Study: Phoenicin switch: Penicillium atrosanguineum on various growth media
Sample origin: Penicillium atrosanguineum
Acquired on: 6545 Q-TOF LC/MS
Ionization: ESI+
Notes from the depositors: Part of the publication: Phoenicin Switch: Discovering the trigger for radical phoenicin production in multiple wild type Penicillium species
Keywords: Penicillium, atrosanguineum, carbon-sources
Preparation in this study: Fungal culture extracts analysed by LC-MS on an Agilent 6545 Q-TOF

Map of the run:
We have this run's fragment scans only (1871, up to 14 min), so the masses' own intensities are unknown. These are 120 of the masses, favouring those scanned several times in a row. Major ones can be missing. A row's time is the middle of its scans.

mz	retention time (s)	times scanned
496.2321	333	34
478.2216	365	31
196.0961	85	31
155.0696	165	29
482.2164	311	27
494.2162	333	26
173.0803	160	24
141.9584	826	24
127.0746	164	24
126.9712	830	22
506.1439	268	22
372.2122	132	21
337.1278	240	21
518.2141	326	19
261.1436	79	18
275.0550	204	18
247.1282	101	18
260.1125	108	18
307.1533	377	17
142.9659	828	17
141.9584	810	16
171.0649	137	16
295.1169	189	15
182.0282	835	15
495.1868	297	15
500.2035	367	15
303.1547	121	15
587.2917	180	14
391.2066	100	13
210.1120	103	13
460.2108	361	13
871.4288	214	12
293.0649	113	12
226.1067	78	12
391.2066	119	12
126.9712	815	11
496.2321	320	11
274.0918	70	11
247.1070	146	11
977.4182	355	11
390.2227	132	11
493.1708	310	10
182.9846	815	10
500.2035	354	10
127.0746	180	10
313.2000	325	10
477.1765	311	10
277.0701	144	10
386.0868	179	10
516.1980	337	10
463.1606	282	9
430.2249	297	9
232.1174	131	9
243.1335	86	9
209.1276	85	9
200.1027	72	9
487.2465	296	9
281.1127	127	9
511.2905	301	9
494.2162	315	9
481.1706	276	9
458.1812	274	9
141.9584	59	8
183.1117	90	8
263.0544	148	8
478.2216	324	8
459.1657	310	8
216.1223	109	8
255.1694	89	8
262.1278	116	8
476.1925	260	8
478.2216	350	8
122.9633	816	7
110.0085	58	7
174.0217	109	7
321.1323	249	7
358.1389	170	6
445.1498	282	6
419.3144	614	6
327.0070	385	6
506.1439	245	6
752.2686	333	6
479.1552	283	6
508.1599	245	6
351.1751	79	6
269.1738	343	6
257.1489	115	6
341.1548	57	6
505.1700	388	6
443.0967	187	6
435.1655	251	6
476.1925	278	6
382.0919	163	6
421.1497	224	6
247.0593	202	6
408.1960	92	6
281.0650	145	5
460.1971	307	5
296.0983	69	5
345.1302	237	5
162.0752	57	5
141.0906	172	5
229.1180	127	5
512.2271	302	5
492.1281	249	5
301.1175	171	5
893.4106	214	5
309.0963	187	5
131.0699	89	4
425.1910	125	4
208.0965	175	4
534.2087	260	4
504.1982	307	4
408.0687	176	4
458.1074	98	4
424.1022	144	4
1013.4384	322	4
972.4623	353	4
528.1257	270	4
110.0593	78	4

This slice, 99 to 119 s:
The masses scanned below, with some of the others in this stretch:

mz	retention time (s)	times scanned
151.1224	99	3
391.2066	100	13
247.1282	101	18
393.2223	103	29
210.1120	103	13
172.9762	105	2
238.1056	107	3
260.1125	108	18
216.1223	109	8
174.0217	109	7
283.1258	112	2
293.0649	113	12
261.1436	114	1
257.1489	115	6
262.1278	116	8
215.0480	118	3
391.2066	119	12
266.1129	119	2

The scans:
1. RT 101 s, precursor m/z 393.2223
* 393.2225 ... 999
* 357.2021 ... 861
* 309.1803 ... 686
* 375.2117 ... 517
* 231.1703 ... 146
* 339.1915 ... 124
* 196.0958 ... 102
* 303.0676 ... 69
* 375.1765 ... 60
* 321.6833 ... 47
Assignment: Likely formula C17H32N2O8 ([M+H]+, ion C17H33N2O8+). Estimated probability 0.90.
Fragment ions: m/z 393.2225 precursor | m/z 375.2117 C17H31N2O7+ | m/z 357.2021 C17H29N2O6+ | m/z 339.1915 C17H27N2O5+ | m/z 309.1803 C16H25N2O4+ | m/z 231.1703 C11H23N2O3+ | m/z 196.0958 C10H14NO3+

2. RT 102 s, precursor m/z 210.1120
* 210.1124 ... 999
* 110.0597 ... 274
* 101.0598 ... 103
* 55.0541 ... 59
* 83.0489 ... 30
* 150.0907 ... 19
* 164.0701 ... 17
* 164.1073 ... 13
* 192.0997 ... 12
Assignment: Composition C11H16NO3+; not identified further. Estimated probability 0.99.
Chance of each structure for C11H15NO3 [M+H]+: 5-(4-methyl-2-oxo-1-pyridinyl)pentanoic acid, Cc1ccn(CCCCC(=O)O)c(=O)c1 (6%) | 5-(3-methyl-2-oxo-1-pyridinyl)pentanoic acid, Cc1cccn(CCCCC(=O)O)c1=O (4%) | other (90%)
Fragment ions: m/z 210.1124 precursor | m/z 164.1073 C10H14NO+ | m/z 164.0701 C9H10NO2+ | m/z 150.0907 C9H12NO+ | m/z 110.0597 C6H8NO+ | m/z 101.0598 C5H9O2+ | m/z 83.0489 C5H7O+ | m/z 55.0541 C4H7+

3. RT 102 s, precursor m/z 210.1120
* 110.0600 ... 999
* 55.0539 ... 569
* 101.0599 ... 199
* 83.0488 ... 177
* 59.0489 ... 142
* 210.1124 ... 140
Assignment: Composition C11H16NO3+; not identified further. Estimated probability 0.99.
Chance of each structure for C11H15NO3 [M+H]+: 5-(4-methyl-2-oxo-1-pyridinyl)pentanoic acid, Cc1ccn(CCCCC(=O)O)c(=O)c1 (6%) | 5-(3-methyl-2-oxo-1-pyridinyl)pentanoic acid, Cc1cccn(CCCCC(=O)O)c1=O (4%) | other (90%)
Fragment ions: m/z 210.1124 precursor | m/z 110.0600 C6H8NO+ | m/z 101.0599 C5H9O2+ | m/z 83.0488 C5H7O+ | m/z 59.0489 C3H7O+ | m/z 55.0539 C4H7+

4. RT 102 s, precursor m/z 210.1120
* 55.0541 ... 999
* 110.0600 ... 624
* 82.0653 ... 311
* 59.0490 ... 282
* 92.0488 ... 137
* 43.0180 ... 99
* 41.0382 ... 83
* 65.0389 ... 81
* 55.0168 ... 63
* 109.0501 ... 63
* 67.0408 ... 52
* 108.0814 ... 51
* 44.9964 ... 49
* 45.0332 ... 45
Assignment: Likely formula C11H15NO3 ([M+H]+, ion C11H16NO3+). Estimated probability 0.85. Likely class: Pyridines and derivatives.
Chance of each structure for C11H15NO3 [M+H]+: 5-[(2-methyl-3-pyridinyl)oxy]pentanoic acid, Cc1ncccc1OCCCCC(=O)O (28%) | other (72%)
Fragment ions: m/z 110.0600 C6H8NO+ | m/z 108.0814 C7H10N+ | m/z 92.0488 C6H6N+ | m/z 82.0653 C5H8N+ | m/z 65.0389 C5H5+ | m/z 59.0490 C3H7O+ | m/z 55.0541 C4H7+ | m/z 55.0168 C3H3O+ | m/z 45.0332 C2H5O+ | m/z 44.9964 CHO2+ | m/z 43.0180 C2H3O+ | m/z 41.0382 C3H5+

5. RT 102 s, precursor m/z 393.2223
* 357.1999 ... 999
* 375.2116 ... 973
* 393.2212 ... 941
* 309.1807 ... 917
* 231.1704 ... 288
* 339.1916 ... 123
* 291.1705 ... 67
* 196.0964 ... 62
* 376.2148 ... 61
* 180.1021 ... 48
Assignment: Likely formula C17H32N2O8 ([M+H]+, ion C17H33N2O8+). Estimated probability 0.92.
Fragment ions: m/z 393.2212 precursor | m/z 375.2116 C17H31N2O7+ | m/z 357.1999 C17H29N2O6+ | m/z 339.1916 C17H27N2O5+ | m/z 309.1807 C16H25N2O4+ | m/z 291.1705 C16H23N2O3+ | m/z 231.1704 C11H23N2O3+ | m/z 196.0964 C10H14NO3+ | m/z 180.1021 C10H14NO2+

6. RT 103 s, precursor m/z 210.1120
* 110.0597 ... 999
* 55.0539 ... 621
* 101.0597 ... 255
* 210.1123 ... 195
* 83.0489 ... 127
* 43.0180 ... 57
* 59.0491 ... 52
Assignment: Composition C11H16NO3+; not identified further. Estimated probability 0.99.
Chance of each structure for C11H15NO3 [M+H]+: 5-(4-methyl-2-oxo-1-pyridinyl)pentanoic acid, Cc1ccn(CCCCC(=O)O)c(=O)c1 (6%) | 5-(3-methyl-2-oxo-1-pyridinyl)pentanoic acid, Cc1cccn(CCCCC(=O)O)c1=O (4%) | other (90%)
Fragment ions: m/z 210.1123 precursor | m/z 110.0597 C6H8NO+ | m/z 101.0597 C5H9O2+ | m/z 83.0489 C5H7O+ | m/z 59.0491 C3H7O+ | m/z 55.0539 C4H7+ | m/z 43.0180 C2H3O+

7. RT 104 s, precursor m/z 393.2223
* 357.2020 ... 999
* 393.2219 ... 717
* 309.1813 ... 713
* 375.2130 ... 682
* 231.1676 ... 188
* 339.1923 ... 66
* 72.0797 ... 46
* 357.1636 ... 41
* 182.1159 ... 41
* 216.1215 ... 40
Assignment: Likely formula C17H32N2O8 ([M+H]+, ion C17H33N2O8+). Estimated probability 0.92.
Fragment ions: m/z 393.2219 precursor | m/z 375.2130 C17H31N2O7+ | m/z 357.2020 C17H29N2O6+ | m/z 339.1923 C17H27N2O5+ | m/z 309.1813 C16H25N2O4+ | m/z 216.1215 C10H18NO4+ | m/z 182.1159 C10H16NO2+ | m/z 72.0797 C4H10N+

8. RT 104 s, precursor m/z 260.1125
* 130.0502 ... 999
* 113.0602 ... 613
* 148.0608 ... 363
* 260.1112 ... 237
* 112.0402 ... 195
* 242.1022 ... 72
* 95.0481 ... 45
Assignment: Likely formula C11H17NO6 ([M+H]+, ion C11H18NO6+). Estimated probability 0.81.
Fragment ions: m/z 260.1112 precursor | m/z 242.1022 C11H16NO5+ | m/z 148.0608 C5H10NO4+ | m/z 130.0502 C5H8NO3+ | m/z 113.0602 C6H9O2+ | m/z 95.0481 C6H7O+

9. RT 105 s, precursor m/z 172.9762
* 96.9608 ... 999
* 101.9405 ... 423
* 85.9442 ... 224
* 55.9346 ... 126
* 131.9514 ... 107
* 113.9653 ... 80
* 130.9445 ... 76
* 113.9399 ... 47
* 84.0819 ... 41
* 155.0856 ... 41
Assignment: Reads as inorganic or metal-containing ion. Estimated probability 0.80.

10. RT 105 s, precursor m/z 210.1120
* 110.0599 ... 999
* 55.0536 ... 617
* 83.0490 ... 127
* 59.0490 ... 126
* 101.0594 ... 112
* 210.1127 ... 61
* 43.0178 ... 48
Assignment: Composition C11H16NO3+; not identified further. Estimated probability 0.99.
Chance of each structure for C11H15NO3 [M+H]+: 5-(4-methyl-2-oxo-1-pyridinyl)pentanoic acid, Cc1ccn(CCCCC(=O)O)c(=O)c1 (6%) | 5-(3-methyl-2-oxo-1-pyridinyl)pentanoic acid, Cc1cccn(CCCCC(=O)O)c1=O (4%) | other (90%)
Fragment ions: m/z 210.1127 precursor | m/z 110.0599 C6H8NO+ | m/z 101.0594 C5H9O2+ | m/z 83.0490 C5H7O+ | m/z 59.0490 C3H7O+ | m/z 55.0536 C4H7+ | m/z 43.0178 C2H3O+

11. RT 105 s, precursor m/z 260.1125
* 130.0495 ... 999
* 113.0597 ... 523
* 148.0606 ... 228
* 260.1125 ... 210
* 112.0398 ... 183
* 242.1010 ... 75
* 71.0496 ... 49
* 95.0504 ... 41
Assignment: Likely formula C11H17NO6 ([M+H]+, ion C11H18NO6+). Estimated probability 0.81.
Fragment ions: m/z 260.1125 precursor | m/z 242.1010 C11H16NO5+ | m/z 148.0606 C5H10NO4+ | m/z 130.0495 C5H8NO3+ | m/z 113.0597 C6H9O2+ | m/z 112.0398 C5H6NO2+ | m/z 71.0496 C4H7O+

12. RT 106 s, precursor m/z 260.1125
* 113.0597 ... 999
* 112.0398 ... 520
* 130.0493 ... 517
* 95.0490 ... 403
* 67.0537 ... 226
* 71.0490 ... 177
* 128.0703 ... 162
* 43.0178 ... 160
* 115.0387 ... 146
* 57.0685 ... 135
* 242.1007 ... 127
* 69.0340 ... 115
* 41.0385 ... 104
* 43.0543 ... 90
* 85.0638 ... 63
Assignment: Ion formula probably C11H18NO6+. Estimated probability 0.73.
Fragment ions: m/z 242.1007 C11H16NO5+ | m/z 130.0493 C5H8NO3+ | m/z 128.0703 C6H10NO2+ | m/z 115.0387 C5H7O3+ | m/z 113.0597 C6H9O2+ | m/z 112.0398 C5H6NO2+ | m/z 95.0490 C6H7O+ | m/z 85.0638 C5H9O+ | m/z 71.0490 C4H7O+ | m/z 69.0340 C4H5O+ | m/z 67.0537 C5H7+ | m/z 43.0543 C3H7+ | m/z 43.0178 C2H3O+ | m/z 41.0385 C3H5+

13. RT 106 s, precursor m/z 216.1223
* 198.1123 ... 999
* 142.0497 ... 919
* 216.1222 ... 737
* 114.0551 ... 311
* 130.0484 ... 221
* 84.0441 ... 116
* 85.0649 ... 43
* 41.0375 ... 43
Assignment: Likely formula C10H17NO4 ([M+H]+, ion C10H18NO4+). Estimated probability 0.99.
Chance of each structure for C10H17NO4 [M+H]+: CC(C)(O)CCN1C(=O)CCC1C(=O)O (24%) | 1-(5-hydroxypentyl)-5-oxopyrrolidine-2-carboxylic acid, O=C(O)C1CCC(=O)N1CCCCCO (6%) | other (70%)
Fragment ions: m/z 216.1222 precursor | m/z 198.1123 C10H16NO3+ | m/z 142.0497 C6H8NO3+ | m/z 114.0551 C5H8NO2+ | m/z 85.0649 C5H9O+ | m/z 84.0441 C4H6NO+ | m/z 41.0375 C3H5+

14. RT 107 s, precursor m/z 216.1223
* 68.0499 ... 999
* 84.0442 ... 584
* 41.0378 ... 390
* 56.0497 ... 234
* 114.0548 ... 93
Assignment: Likely formula C10H17NO4 ([M+H]+, ion C10H18NO4+). Estimated probability 0.98. Likely class: Carboxylic acids and derivatives.
Chance of each structure for C10H17NO4 [M+H]+: 1-(5-hydroxypentyl)-5-oxopyrrolidine-2-carboxylic acid, O=C(O)C1CCC(=O)N1CCCCCO (35%) | CC(C)(O)CCN1C(=O)CCC1C(=O)O (3%) | other (62%)
Fragment ions: m/z 114.0548 C5H8NO2+ | m/z 84.0442 C4H6NO+ | m/z 68.0499 C4H6N+ | m/z 56.0497 C3H6N+ | m/z 41.0378 C3H5+

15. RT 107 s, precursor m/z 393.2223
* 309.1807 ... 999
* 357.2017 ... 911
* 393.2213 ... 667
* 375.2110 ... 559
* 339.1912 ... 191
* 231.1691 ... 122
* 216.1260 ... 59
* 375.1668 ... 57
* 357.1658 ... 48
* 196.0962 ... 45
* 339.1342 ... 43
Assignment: Likely formula C17H32N2O8 ([M+H]+, ion C17H33N2O8+). Estimated probability 0.92.
Fragment ions: m/z 393.2213 precursor | m/z 375.2110 C17H31N2O7+ | m/z 357.2017 C17H29N2O6+ | m/z 339.1912 C17H27N2O5+ | m/z 309.1807 C16H25N2O4+ | m/z 231.1691 C11H23N2O3+ | m/z 196.0962 C10H14NO3+

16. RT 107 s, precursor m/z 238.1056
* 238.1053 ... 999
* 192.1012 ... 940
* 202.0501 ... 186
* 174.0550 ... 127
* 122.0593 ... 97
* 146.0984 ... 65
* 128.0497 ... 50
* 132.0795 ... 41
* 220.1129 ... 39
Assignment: Comes out with scan 13, and the two masses fit one molecule, C10H17NO4, as [M+H]+ there and [M+Na]+ here. Without that clue: Likely formula C12H15NO4 ([M+H]+, ion C12H16NO4+). Estimated probability 0.94.
Fragment ions: m/z 238.1053 precursor | m/z 192.1012 C11H14NO2+ | m/z 174.0550 C10H8NO2+ | m/z 132.0795 C9H10N+ | m/z 128.0497 C9H6N+ | m/z 122.0593 C7H8NO+

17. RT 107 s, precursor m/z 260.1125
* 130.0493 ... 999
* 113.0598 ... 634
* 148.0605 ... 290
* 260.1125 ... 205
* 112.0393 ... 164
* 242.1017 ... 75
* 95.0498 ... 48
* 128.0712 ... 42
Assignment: Likely formula C11H17NO6 ([M+H]+, ion C11H18NO6+). Estimated probability 0.81.
Fragment ions: m/z 260.1125 precursor | m/z 242.1017 C11H16NO5+ | m/z 148.0605 C5H10NO4+ | m/z 130.0493 C5H8NO3+ | m/z 128.0712 C6H10NO2+ | m/z 113.0598 C6H9O2+ | m/z 112.0393 C5H6NO2+ | m/z 95.0498 C6H7O+

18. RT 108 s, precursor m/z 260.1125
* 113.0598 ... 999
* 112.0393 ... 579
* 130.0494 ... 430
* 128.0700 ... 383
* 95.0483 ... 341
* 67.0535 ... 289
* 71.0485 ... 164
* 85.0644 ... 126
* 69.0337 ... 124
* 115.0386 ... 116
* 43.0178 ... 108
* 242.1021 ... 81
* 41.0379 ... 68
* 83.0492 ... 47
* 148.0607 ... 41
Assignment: Ion formula probably C11H18NO6+. Estimated probability 0.73.
Fragment ions: m/z 242.1021 C11H16NO5+ | m/z 148.0607 C5H10NO4+ | m/z 130.0494 C5H8NO3+ | m/z 128.0700 C6H10NO2+ | m/z 115.0386 C5H7O3+ | m/z 113.0598 C6H9O2+ | m/z 112.0393 C5H6NO2+ | m/z 95.0483 C6H7O+ | m/z 85.0644 C5H9O+ | m/z 83.0492 C5H7O+ | m/z 71.0485 C4H7O+ | m/z 69.0337 C4H5O+ | m/z 67.0535 C5H7+ | m/z 43.0178 C2H3O+ | m/z 41.0379 C3H5+

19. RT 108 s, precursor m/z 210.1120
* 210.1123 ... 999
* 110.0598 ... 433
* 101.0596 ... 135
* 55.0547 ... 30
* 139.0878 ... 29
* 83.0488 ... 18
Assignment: Composition C11H16NO3+; not identified further. Estimated probability 0.99.
Chance of each structure for C11H15NO3 [M+H]+: 5-(4-methyl-2-oxo-1-pyridinyl)pentanoic acid, Cc1ccn(CCCCC(=O)O)c(=O)c1 (6%) | 5-(3-methyl-2-oxo-1-pyridinyl)pentanoic acid, Cc1cccn(CCCCC(=O)O)c1=O (4%) | other (90%)
Fragment ions: m/z 210.1123 precursor | m/z 110.0598 C6H8NO+ | m/z 101.0596 C5H9O2+ | m/z 83.0488 C5H7O+ | m/z 55.0547 C4H7+

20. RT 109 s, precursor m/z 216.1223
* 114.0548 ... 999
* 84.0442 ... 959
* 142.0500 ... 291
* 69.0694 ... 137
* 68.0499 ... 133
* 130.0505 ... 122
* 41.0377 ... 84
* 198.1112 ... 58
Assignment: Composition C10H18NO4+; not identified further. Estimated probability 1.00. Likely class: Carboxylic acids and derivatives.
Fragment ions: m/z 198.1112 C10H16NO3+ | m/z 142.0500 C6H8NO3+ | m/z 130.0505 C5H8NO3+ | m/z 114.0548 C5H8NO2+ | m/z 84.0442 C4H6NO+ | m/z 69.0694 C5H9+ | m/z 68.0499 C4H6N+ | m/z 41.0377 C3H5+

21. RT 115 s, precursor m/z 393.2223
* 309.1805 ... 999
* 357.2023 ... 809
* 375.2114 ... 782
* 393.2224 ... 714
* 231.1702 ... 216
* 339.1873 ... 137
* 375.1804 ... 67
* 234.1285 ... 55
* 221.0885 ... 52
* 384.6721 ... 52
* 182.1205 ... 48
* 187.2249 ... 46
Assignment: Likely formula C17H32N2O8 ([M+H]+, ion C17H33N2O8+). Estimated probability 0.91.
Fragment ions: m/z 393.2224 precursor | m/z 375.2114 C17H31N2O7+ | m/z 357.2023 C17H29N2O6+ | m/z 309.1805 C16H25N2O4+ | m/z 231.1702 C11H23N2O3+

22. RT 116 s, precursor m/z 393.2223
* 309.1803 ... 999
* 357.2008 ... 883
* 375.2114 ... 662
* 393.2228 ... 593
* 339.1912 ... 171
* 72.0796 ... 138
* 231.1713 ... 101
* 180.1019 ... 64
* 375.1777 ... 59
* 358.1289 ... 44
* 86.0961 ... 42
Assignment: Likely formula C17H32N2O8 ([M+H]+, ion C17H33N2O8+). Estimated probability 0.91.
Fragment ions: m/z 393.2228 precursor | m/z 375.2114 C17H31N2O7+ | m/z 357.2008 C17H29N2O6+ | m/z 339.1912 C17H27N2O5+ | m/z 309.1803 C16H25N2O4+ | m/z 180.1019 C10H14NO2+ | m/z 86.0961 C5H12N+ | m/z 72.0796 C4H10N+

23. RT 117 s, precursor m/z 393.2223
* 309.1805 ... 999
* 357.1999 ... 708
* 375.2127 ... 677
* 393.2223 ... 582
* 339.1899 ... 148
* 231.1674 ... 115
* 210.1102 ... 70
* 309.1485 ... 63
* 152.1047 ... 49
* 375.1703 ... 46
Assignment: Likely formula C17H32N2O8 ([M+H]+, ion C17H33N2O8+). Estimated probability 0.92.
Fragment ions: m/z 393.2223 precursor | m/z 375.2127 C17H31N2O7+ | m/z 357.1999 C17H29N2O6+ | m/z 339.1899 C17H27N2O5+ | m/z 309.1805 C16H25N2O4+

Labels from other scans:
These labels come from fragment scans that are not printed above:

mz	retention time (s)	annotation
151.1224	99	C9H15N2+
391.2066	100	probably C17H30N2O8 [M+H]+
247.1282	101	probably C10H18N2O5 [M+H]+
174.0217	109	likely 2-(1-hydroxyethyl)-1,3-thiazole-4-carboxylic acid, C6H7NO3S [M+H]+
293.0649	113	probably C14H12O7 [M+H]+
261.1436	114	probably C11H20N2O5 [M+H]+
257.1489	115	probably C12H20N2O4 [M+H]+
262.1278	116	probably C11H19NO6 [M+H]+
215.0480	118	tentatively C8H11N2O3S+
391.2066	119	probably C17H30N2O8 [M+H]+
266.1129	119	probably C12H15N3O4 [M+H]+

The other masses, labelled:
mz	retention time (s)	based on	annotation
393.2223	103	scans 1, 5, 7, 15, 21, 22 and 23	probably C17H32N2O8 [M+H]+
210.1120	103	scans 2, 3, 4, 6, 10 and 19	probably C11H15NO3 [M+H]+
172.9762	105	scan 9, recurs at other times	probably an inorganic or metal-containing ion (perhaps background, or a peak's tail)
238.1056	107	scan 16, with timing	probably C12H15NO4 [M+H]+, though it may just be [M+Na]+ of the molecule that gives 216.1223 (C10H17NO4)
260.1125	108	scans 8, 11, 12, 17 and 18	probably C11H17NO6 [M+H]+
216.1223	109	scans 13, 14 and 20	probably C10H17NO4 [M+H]+
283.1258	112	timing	probably [M+Na]+ of the molecule that gives 261.1436 (C11H20N2O5)

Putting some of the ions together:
- At 114 s, 2 masses probably come from one molecule, C11H20N2O5: 261.1436 [M+H]+ and 283.1258 [M+Na]+.